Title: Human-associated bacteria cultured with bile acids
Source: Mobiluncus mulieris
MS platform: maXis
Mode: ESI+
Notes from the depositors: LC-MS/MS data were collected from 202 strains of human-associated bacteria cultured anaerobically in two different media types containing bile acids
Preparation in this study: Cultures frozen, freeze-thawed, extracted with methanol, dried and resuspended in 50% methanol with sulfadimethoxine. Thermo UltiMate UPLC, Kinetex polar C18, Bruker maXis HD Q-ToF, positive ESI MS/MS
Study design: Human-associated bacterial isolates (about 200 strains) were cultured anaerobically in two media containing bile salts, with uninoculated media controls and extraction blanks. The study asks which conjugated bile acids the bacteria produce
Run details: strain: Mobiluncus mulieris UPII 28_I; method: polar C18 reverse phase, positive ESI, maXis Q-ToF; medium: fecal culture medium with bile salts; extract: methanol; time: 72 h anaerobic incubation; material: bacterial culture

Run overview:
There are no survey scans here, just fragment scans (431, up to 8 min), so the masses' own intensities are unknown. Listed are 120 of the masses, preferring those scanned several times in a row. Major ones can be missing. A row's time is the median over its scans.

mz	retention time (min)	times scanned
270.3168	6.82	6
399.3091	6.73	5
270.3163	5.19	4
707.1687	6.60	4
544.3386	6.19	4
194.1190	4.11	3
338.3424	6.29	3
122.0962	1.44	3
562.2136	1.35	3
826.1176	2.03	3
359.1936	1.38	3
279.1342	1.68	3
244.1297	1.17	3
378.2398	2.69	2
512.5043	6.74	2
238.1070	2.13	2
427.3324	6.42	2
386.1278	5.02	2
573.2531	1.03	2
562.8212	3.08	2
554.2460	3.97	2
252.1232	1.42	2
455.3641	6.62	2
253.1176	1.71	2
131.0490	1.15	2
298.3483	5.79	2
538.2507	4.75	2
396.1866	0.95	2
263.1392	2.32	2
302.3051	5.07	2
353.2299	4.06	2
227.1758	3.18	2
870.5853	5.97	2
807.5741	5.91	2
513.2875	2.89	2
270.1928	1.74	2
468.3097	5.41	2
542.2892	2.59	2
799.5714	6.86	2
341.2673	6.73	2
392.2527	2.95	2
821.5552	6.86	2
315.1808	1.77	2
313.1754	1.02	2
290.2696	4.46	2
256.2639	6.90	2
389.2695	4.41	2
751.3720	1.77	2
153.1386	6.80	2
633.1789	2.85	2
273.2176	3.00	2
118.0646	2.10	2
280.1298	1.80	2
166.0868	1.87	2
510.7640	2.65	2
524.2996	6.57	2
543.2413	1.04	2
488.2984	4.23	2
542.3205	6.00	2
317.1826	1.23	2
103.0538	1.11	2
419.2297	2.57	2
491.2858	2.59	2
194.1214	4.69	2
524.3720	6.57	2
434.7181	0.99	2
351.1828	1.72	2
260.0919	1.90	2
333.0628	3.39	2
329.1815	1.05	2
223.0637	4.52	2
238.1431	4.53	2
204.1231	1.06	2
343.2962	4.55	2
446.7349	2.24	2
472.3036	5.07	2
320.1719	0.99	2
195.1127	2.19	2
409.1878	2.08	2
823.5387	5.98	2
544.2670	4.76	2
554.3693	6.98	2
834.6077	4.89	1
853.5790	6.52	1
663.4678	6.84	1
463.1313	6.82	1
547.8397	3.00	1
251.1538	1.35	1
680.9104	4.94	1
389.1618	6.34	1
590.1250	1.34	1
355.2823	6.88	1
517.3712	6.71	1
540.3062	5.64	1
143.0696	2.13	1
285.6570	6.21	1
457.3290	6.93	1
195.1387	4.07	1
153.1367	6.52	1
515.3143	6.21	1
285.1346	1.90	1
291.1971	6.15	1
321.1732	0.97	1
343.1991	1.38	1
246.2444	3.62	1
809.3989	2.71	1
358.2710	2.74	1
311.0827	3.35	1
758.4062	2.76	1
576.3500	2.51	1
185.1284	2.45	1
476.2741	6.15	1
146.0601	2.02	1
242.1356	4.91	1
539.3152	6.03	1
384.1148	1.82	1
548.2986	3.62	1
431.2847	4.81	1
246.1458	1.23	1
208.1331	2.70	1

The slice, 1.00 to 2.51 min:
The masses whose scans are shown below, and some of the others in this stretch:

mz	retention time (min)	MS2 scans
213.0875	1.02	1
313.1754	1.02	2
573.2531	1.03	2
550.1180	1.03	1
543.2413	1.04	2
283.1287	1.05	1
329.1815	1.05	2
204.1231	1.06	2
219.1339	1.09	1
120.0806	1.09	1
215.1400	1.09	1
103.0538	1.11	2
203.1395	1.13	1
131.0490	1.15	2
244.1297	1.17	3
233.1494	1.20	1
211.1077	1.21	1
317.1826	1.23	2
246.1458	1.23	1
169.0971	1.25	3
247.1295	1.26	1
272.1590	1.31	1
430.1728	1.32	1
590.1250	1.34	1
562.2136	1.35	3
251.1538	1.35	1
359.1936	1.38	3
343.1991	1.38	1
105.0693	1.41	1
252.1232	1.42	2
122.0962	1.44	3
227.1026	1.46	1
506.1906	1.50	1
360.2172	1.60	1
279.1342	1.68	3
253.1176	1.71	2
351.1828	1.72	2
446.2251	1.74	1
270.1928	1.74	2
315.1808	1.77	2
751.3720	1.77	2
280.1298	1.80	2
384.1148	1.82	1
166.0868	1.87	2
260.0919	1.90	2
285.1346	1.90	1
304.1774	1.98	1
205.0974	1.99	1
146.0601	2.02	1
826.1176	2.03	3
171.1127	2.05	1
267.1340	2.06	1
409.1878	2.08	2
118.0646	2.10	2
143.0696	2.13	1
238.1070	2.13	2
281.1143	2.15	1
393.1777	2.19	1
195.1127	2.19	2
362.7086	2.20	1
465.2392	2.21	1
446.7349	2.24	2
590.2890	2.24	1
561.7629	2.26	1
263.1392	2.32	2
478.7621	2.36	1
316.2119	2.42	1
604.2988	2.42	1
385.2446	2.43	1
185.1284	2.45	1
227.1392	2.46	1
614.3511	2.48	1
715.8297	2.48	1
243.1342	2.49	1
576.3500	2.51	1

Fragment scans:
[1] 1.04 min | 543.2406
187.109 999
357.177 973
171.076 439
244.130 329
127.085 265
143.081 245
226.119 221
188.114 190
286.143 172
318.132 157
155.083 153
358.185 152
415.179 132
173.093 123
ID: C22H35N6O10+; most likely C22H34N6O10 as [M+H]+. No structure assigned. This scan alone may not settle the call. Estimated probability 0.86.
Peaks: 127.085: C6H11N2O+; 143.081: C6H11N2O2+; 171.076: C7H11N2O3+; 187.109: C11H13N3+•; 226.119: C12H18O4+•; 286.143: C17H20NO3+; 318.132: C17H20NO5+

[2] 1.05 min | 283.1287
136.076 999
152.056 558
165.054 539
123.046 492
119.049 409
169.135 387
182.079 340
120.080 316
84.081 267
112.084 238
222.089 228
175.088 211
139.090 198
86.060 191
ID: C13H19N2O5+; most likely C13H18N2O5 as [M+H]+. No structure assigned. This scan alone may not settle the call. Estimated probability 0.80.
Chance of each structure for C13H18N2O5 [M+H]+: Thr-Tyr, CC(O)C(N)C(=O)NC(Cc1ccc(O)cc1)C(=O)O 17%; something else 83%
Peaks: 84.081: C5H10N+; 86.060: C4H8NO+; 119.049: C8H7O+; 120.080: C8H10N+; 136.076: C8H10NO+; 152.056: C4H10NO5+; 165.054: C9H9O3+; 222.089: C12H14O4+•

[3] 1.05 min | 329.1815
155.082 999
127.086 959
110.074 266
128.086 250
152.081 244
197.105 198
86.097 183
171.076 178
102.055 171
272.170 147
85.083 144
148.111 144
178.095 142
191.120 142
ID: Ion formula probably C14H25N4O5+. This scan alone may not settle the call. Estimated probability 0.86.
Peaks: 102.055: C4H8NO2+; 127.086: C6H11N2O+; 148.111: C10H14N+; 152.081: C7H10N3O+; 155.082: C7H11N2O2+; 171.076: C7H11N2O3+; 197.105: C10H15NO3+•

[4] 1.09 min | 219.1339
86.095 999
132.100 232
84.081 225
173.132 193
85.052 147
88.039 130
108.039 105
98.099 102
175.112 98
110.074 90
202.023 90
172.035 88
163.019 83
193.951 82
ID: C9H19N2O4+; most likely C9H18N2O4 as [M+H]+. No structure assigned. Estimated probability 0.79. Class: Carboxylic acids and derivatives.
Peaks: 84.081: C5H10N+; 86.095: C5H12N+; 88.039: C3H6NO2+; 132.100: C6H14NO2+ loss of C3H5NO2

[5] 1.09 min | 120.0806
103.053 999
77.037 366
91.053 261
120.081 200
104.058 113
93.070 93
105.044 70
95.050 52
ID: Composition C8H10N+; not identified further. This scan alone may not settle the call. Estimated probability 0.98.
Peaks: 77.037: C6H5+ loss of C2H5N; 91.053: C7H7+ loss of CH3N; 93.070: C7H9+ loss of HCN; 103.053: C8H7+ loss of NH3; 120.081: precursor

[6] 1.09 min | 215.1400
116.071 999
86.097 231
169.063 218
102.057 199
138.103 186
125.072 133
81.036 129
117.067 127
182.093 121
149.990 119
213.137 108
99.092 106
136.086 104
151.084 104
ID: C10H19N2O3+; most likely C10H18N2O3 as [M+H]+. No structure assigned. This scan alone may not settle the call. Estimated probability 0.74.
Peaks: 86.097: C5H12N+; 99.092: C5H11N2+; 116.071: C5H10NO2+ loss of C5H9NO; 182.093: C10H14O3+•

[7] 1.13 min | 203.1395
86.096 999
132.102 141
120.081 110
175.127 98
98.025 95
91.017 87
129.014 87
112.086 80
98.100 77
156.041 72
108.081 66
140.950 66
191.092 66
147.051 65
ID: C9H19N2O3+; most likely C9H18N2O3 as [M+H]+. No structure assigned. Estimated probability 0.75. Class: Carboxylic acids and derivatives. This scan alone may not settle the call.
Chance of each structure for C9H18N2O3 [M+H]+: Ala-Ile, CCC(C)C(NC(=O)C(C)N)C(=O)O 4%; Leu-ala, CC(C)CC(N)C(=O)NC(C)C(=O)O 4%; Ala-Leu, CC(C)CC(NC(=O)C(C)N)C(=O)O 3%; something else 89%
Peaks: 86.096: C5H12N+; 108.081: C7H10N+; 120.081: C8H10N+; 132.102: C6H14NO2+ loss of C3H5NO

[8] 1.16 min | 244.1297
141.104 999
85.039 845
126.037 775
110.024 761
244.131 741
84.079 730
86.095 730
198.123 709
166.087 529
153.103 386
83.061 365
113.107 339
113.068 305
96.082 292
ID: Losses from the precursor: CH2O2 to 198.123. Fragments with one fitting formula: 113.107 C6H13N2+, 85.039 C3H5N2O+.

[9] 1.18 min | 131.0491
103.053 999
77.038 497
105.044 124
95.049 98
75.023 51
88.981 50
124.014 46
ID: Composition C9H7O+; not identified further. This scan alone may not settle the call.

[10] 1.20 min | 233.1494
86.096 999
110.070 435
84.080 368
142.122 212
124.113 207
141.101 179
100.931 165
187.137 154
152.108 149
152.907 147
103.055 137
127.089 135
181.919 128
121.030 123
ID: C10H21N2O4+; most likely C10H20N2O4 as [M+H]+. No structure assigned.

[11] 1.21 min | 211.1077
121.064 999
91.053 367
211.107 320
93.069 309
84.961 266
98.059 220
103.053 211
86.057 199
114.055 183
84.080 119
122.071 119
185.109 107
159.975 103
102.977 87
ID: C10H15N2O3+; most likely C10H14N2O3 as [M+H]+. No structure assigned. Estimated probability 0.79.
Peaks: 84.080: C5H10N+; 91.053: C7H7+; 93.069: C7H9+; 98.059: C5H8NO+; 103.053: C8H7+; 114.055: C5H8NO2+ loss of C5H7NO; 121.064: C8H9O+ loss of C2H6N2O2; 211.107: precursor

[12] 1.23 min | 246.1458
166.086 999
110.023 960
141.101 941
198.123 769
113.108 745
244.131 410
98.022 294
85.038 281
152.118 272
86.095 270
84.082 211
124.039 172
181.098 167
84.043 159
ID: [M+H]+ of C10H19N3O4; a weak lead is Asn-Leu, CC(C)CC(NC(=O)C(N)CC(N)=O)C(=O)O or something close to it. Estimated probability 0.50.
Chance of each structure for C10H19N3O4 [M+H]+: Asn-Leu, CC(C)CC(NC(=O)C(N)CC(N)=O)C(=O)O 41%; Asparaginyl-Isoleucine, CCC(C)C(NC(=O)C(N)CC(N)=O)C(=O)O 3%; something else 56%
Peaks: 110.023: C5H4NO2+; 113.108: C6H13N2+; 124.039: C6H6NO2+; 141.101: C7H13N2O+; 152.118: C8H14N3+ loss of C2H6O4; 166.086: C9H12NO2+; 198.123: C9H16N3O2+ loss of CH4O2

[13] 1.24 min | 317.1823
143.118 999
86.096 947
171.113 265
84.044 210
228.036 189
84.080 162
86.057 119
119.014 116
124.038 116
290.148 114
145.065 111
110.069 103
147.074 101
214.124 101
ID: Ion formula probably C13H25N4O5+. Estimated probability 0.52.
Chance of each structure for C13H24N4O5 [M+H]+: Gly-Leu-Gln, CC(C)CC(NC(=O)CN)C(=O)NC(CCC(N)=O)C(=O)O 7%; Gly-Ile-Gln, CCC(C)C(NC(=O)CN)C(=O)NC(CCC(N)=O)C(=O)O 6%; CCC(C)C(NC(=O)CN)C(=O)NCC(=O)NC(C)C(=O)O (in silico) 3%; something else 84%
Peaks: 84.044: C4H6NO+; 84.080: C5H10N+; 86.096: C5H12N+; 124.038: C6H6NO2+; 143.118: C7H15N2O+; 145.065: C10H9O+; 171.113: C8H15N2O2+

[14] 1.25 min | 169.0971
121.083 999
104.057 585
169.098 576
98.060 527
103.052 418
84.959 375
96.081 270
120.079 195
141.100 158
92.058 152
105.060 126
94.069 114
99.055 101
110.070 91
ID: Ion formula probably C8H13N2O2+.

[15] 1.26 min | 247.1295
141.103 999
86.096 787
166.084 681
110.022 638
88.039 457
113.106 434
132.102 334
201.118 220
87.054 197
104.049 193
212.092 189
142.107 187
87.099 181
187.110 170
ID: [M+H]+ of C10H18N2O5; a weak lead is aspartylleucine, CC(C)CC(NC(=O)C(N)CC(=O)O)C(=O)O or something close to it. Estimated probability 0.59. Class: Carboxylic acids and derivatives.
Chance of each structure for C10H18N2O5 [M+H]+: aspartylleucine, CC(C)CC(NC(=O)C(N)CC(=O)O)C(=O)O 21%; Asp-Ile, CCC(C)C(NC(=O)C(N)CC(=O)O)C(=O)O 11%; 2-[(2-amino-3-carboxypropanoyl)amino]hexanoic acid, CCCCC(NC(=O)C(N)CC(=O)O)C(=O)O 5%; something else 63%
Peaks: 86.096: C5H12N+; 87.054: C3H7N2O+; 88.039: C3H6NO2+; 104.049: C7H6N+; 113.106: C6H13N2+; 132.102: C6H14NO2+; 141.103: C7H13N2O+

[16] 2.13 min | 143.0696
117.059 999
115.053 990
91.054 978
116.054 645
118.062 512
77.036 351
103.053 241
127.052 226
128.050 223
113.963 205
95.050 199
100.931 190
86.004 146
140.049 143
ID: Fragments with one fitting formula: 91.054 C7H7+.

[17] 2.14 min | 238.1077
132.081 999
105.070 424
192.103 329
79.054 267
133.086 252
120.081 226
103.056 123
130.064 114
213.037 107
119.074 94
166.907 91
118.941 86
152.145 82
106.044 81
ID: C12H16NO4+; most likely C12H15NO4 as [M+H]+. No structure assigned. Estimated probability 0.89. Class: Carboxylic acids and derivatives.
Chance of each structure for C12H15NO4 [M+H]+: 2-[(2-methoxyacetyl)amino]-3-phenylpropanoic acid, COCC(=O)NC(Cc1ccccc1)C(=O)O 11%; something else 89%
Peaks: 79.054: C6H7+; 105.070: C8H9+; 120.081: C8H10N+; 130.064: C9H8N+; 132.081: C9H10N+

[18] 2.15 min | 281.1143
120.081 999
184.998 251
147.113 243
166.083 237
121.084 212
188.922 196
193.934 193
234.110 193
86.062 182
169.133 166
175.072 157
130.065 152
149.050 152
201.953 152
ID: Composition C13H17N2O5+; not identified further. This scan alone may not settle the call. Some main peaks are unassigned, so the spectrum may be mixed.

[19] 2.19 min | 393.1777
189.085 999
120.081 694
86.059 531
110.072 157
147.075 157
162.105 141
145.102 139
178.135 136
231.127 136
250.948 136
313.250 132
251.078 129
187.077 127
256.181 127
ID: Ion formula probably C18H25N4O6+. This scan alone may not settle the call.

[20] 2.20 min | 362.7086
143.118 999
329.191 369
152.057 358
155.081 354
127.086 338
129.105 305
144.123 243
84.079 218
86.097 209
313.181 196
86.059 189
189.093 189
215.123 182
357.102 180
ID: Fragments with one fitting formula: 155.081 C7H11N2O2+, 143.118 C7H15N2O+, 127.086 C6H11N2O+, 86.059 C4H8NO+.

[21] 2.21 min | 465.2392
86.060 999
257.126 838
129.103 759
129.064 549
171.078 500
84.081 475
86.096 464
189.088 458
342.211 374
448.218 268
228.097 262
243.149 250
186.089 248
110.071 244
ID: Fragments with one fitting formula: 110.071 C5H8N3+, 86.096 C5H12N+, 86.060 C4H8NO+, 84.081 C5H10N+.

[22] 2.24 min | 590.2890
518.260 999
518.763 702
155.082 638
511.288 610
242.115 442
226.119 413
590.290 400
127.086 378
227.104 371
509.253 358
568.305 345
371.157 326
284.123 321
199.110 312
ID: Fragments with one fitting formula: 127.086 C6H11N2O+.

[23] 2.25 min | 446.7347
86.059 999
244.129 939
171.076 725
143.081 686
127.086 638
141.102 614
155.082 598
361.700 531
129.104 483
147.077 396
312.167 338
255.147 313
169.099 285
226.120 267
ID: Fragments with one fitting formula: 171.076 C7H11N2O3+, 143.081 C6H11N2O2+, 141.102 C7H13N2O+, 86.059 C4H8NO+.

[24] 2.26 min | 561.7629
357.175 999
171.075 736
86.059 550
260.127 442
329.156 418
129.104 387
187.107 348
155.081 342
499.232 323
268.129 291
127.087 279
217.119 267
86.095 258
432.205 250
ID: Fragments with one fitting formula: 171.075 C7H11N2O3+, 155.081 C7H11N2O2+, 86.059 C4H8NO+.

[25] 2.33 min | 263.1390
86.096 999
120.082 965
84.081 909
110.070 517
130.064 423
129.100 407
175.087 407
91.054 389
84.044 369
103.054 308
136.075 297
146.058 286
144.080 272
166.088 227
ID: Ion formula probably C14H19N2O3+.

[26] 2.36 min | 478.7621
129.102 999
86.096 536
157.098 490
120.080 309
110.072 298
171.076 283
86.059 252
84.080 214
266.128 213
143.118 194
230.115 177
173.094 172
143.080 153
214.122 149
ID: Fragments with one fitting formula: 171.076 C7H11N2O3+, 129.102 C6H13N2O+, 120.080 C8H10N+, 86.096 C5H12N+, 86.059 C4H8NO+.

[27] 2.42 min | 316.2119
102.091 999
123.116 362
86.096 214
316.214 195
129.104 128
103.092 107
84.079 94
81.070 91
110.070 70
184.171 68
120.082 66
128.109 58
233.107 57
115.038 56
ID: C16H30NO5+; most likely C16H29NO5 as [M+H]+. No structure assigned. Estimated probability 0.78.
Chance of each structure for C16H29NO5 [M+H]+: COC(=O)CCC(=O)OCCN1C(C)(C)CC(O)CC1(C)C 40%; something else 60%
Peaks: 81.070: C6H9+; 86.096: C5H12N+; 102.091: C5H12NO+; 115.038: C5H7O3+; 123.116: C9H15+; 316.214: precursor

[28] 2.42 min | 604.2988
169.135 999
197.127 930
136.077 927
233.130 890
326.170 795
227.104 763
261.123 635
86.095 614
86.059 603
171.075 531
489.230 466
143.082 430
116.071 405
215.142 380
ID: Composition C29H42N5O9+; not identified further. Estimated probability 0.99. Class: Polypeptides.
Peaks: 116.071: C5H10NO2+; 171.075: C7H11N2O3+; 197.127: C10H17N2O2+; 215.142: C15H19O+; 261.123: C14H17N2O3+; 326.170: C15H24N3O5+

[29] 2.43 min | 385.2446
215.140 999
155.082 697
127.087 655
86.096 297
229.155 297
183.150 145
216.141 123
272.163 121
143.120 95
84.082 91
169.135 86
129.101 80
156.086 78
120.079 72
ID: C18H33N4O5+; most likely C18H32N4O5 as [M+H]+. No structure assigned. This scan alone may not settle the call. Estimated probability 0.93.
Chance of each structure for C18H32N4O5 [M+H]+: CC(C)CC(N)C(=O)NCC(=O)N1CCCC1C(=O)NC(C(=O)O)C(C)C (in silico) 9%; CCC(C)C(N)C(=O)NCC(=O)N1CCCC1C(=O)NC(C(=O)O)C(C)C (in silico) 7%; something else 84%
Peaks: 86.096: C5H12N+; 127.087: C6H11N2O+; 155.082: C7H11N2O2+; 272.163: C17H22NO2+

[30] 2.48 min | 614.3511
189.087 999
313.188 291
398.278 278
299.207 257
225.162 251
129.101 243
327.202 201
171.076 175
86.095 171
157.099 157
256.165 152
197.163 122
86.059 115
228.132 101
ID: C27H48N7O9+; most likely C27H47N7O9 as [M+H]+. No structure assigned. Estimated probability 0.87.
Peaks: 86.059: C4H8NO+; 129.101: C6H13N2O+; 171.076: C7H11N2O3+; 197.163: C11H21N2O+; 228.132: C8H16N6O2+•; 256.165: C12H22N3O3+; 299.207: C14H27N4O3+; 327.202: C15H27N4O4+; 398.278: C24H36N3O2+

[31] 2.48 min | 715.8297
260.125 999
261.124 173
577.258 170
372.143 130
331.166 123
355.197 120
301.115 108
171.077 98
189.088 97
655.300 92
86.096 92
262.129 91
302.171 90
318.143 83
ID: Fragments with one fitting formula: 86.096 C5H12N+.

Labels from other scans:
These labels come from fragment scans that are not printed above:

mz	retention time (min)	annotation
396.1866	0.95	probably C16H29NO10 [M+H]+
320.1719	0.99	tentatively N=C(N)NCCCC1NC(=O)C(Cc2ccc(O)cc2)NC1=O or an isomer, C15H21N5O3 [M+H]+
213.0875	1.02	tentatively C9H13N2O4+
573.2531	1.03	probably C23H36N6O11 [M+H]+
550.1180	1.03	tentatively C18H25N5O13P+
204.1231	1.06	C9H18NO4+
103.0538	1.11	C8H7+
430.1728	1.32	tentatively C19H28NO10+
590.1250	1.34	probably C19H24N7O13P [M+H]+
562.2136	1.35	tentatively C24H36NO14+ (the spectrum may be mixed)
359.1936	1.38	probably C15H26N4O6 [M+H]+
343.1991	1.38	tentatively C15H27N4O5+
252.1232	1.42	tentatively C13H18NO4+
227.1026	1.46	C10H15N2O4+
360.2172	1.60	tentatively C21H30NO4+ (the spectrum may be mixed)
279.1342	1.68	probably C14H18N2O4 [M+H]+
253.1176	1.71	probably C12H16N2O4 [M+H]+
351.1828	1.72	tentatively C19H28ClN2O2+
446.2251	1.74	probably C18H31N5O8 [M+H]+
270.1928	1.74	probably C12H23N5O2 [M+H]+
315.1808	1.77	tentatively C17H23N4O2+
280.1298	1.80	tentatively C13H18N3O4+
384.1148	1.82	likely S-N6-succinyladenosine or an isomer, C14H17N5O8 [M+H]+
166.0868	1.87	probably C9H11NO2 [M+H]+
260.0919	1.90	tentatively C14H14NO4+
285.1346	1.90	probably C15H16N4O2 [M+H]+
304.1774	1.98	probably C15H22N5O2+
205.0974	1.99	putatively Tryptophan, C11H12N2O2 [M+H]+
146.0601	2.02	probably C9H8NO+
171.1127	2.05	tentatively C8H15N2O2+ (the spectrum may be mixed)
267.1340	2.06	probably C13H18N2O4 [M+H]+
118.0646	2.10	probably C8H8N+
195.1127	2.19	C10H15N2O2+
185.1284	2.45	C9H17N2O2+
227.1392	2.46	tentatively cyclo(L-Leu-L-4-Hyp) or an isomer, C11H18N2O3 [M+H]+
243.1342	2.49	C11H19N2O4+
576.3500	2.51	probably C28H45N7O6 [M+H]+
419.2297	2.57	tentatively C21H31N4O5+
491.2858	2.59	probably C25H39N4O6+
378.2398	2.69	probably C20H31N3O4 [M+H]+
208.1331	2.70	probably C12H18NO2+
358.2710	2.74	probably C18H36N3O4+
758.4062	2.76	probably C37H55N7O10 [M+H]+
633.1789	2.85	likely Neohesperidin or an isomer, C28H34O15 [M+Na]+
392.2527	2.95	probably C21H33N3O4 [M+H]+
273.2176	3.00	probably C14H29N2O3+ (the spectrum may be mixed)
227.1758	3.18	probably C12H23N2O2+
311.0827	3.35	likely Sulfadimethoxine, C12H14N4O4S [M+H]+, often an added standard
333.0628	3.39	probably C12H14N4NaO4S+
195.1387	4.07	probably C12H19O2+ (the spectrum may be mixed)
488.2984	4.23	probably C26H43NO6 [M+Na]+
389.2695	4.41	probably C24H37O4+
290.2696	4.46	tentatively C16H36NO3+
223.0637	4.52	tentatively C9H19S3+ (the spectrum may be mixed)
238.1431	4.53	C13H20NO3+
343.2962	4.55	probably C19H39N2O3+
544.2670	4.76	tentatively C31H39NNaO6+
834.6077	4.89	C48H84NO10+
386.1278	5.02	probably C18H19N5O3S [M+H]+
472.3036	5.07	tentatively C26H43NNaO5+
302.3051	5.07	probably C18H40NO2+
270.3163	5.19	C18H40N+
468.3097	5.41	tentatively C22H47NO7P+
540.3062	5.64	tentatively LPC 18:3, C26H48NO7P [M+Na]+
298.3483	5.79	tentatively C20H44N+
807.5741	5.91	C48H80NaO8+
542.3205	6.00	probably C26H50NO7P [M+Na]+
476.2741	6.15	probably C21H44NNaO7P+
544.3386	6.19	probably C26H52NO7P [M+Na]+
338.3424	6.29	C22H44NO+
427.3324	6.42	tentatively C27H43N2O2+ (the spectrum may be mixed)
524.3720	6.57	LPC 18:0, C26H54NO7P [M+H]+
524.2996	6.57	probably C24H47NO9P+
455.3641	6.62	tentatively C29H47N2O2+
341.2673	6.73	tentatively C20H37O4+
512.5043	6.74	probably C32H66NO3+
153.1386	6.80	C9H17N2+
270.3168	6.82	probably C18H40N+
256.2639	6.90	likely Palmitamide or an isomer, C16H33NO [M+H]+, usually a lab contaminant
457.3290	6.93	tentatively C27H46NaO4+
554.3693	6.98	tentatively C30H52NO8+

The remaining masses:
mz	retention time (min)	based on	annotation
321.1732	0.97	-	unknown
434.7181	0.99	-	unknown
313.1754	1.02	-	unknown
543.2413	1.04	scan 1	probably C22H34N6O10 [M+H]+
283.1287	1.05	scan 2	probably C13H18N2O5 [M+H]+
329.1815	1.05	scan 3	tentatively C14H25N4O5+
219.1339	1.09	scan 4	probably C9H18N2O4 [M+H]+
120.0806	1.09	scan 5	probably C8H10N+
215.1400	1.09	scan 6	probably C10H18N2O3 [M+H]+
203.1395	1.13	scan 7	probably C9H18N2O3 [M+H]+
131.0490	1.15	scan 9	probably C9H7O+
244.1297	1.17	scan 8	unknown
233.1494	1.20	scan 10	probably C10H20N2O4 [M+H]+
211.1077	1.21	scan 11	probably C10H14N2O3 [M+H]+
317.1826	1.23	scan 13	tentatively C13H25N4O5+
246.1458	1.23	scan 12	tentatively Asn-Leu or an isomer, C10H19N3O4 [M+H]+
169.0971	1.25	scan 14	tentatively C8H13N2O2+
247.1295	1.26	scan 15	tentatively aspartylleucine or an isomer, C10H18N2O5 [M+H]+
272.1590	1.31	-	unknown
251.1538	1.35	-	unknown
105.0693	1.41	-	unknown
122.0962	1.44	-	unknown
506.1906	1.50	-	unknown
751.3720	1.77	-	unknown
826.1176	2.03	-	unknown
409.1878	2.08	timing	probably [2M+H]+ of the molecule that gives 205.0974 (putatively Tryptophan)
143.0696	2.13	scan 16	unknown
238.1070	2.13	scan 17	probably C12H15NO4 [M+H]+
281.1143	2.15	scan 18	probably C13H17N2O5+ (the spectrum may be mixed)
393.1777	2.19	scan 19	tentatively C18H25N4O6+
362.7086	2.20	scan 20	unknown
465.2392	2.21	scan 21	unknown
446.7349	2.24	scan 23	unknown
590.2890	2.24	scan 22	unknown
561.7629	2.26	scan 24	unknown
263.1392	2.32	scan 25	tentatively C14H19N2O3+
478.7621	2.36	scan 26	unknown
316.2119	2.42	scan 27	probably C16H29NO5 [M+H]+
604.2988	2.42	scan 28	C29H42N5O9+
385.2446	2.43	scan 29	probably C18H32N4O5 [M+H]+
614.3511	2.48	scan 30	probably C27H47N7O9 [M+H]+
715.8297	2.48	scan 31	unknown
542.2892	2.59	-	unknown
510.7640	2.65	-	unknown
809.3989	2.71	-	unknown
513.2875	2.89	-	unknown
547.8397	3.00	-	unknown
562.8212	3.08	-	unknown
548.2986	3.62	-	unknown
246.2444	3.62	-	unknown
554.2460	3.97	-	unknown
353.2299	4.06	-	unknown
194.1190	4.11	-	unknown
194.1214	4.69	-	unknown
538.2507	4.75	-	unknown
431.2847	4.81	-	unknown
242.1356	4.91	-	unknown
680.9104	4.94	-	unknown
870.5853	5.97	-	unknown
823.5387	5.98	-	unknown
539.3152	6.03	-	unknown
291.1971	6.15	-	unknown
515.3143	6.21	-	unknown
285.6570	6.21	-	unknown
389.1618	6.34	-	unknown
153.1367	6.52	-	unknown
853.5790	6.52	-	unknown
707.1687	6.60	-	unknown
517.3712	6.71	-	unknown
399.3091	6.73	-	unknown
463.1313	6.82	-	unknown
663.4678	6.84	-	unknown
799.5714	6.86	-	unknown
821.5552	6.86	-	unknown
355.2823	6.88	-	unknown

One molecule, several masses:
- At 1.99 min, 2 masses probably come from one molecule, putatively Tryptophan (C11H12N2O2): 205.0974 [M+H]+ and 409.1878 [2M+H]+.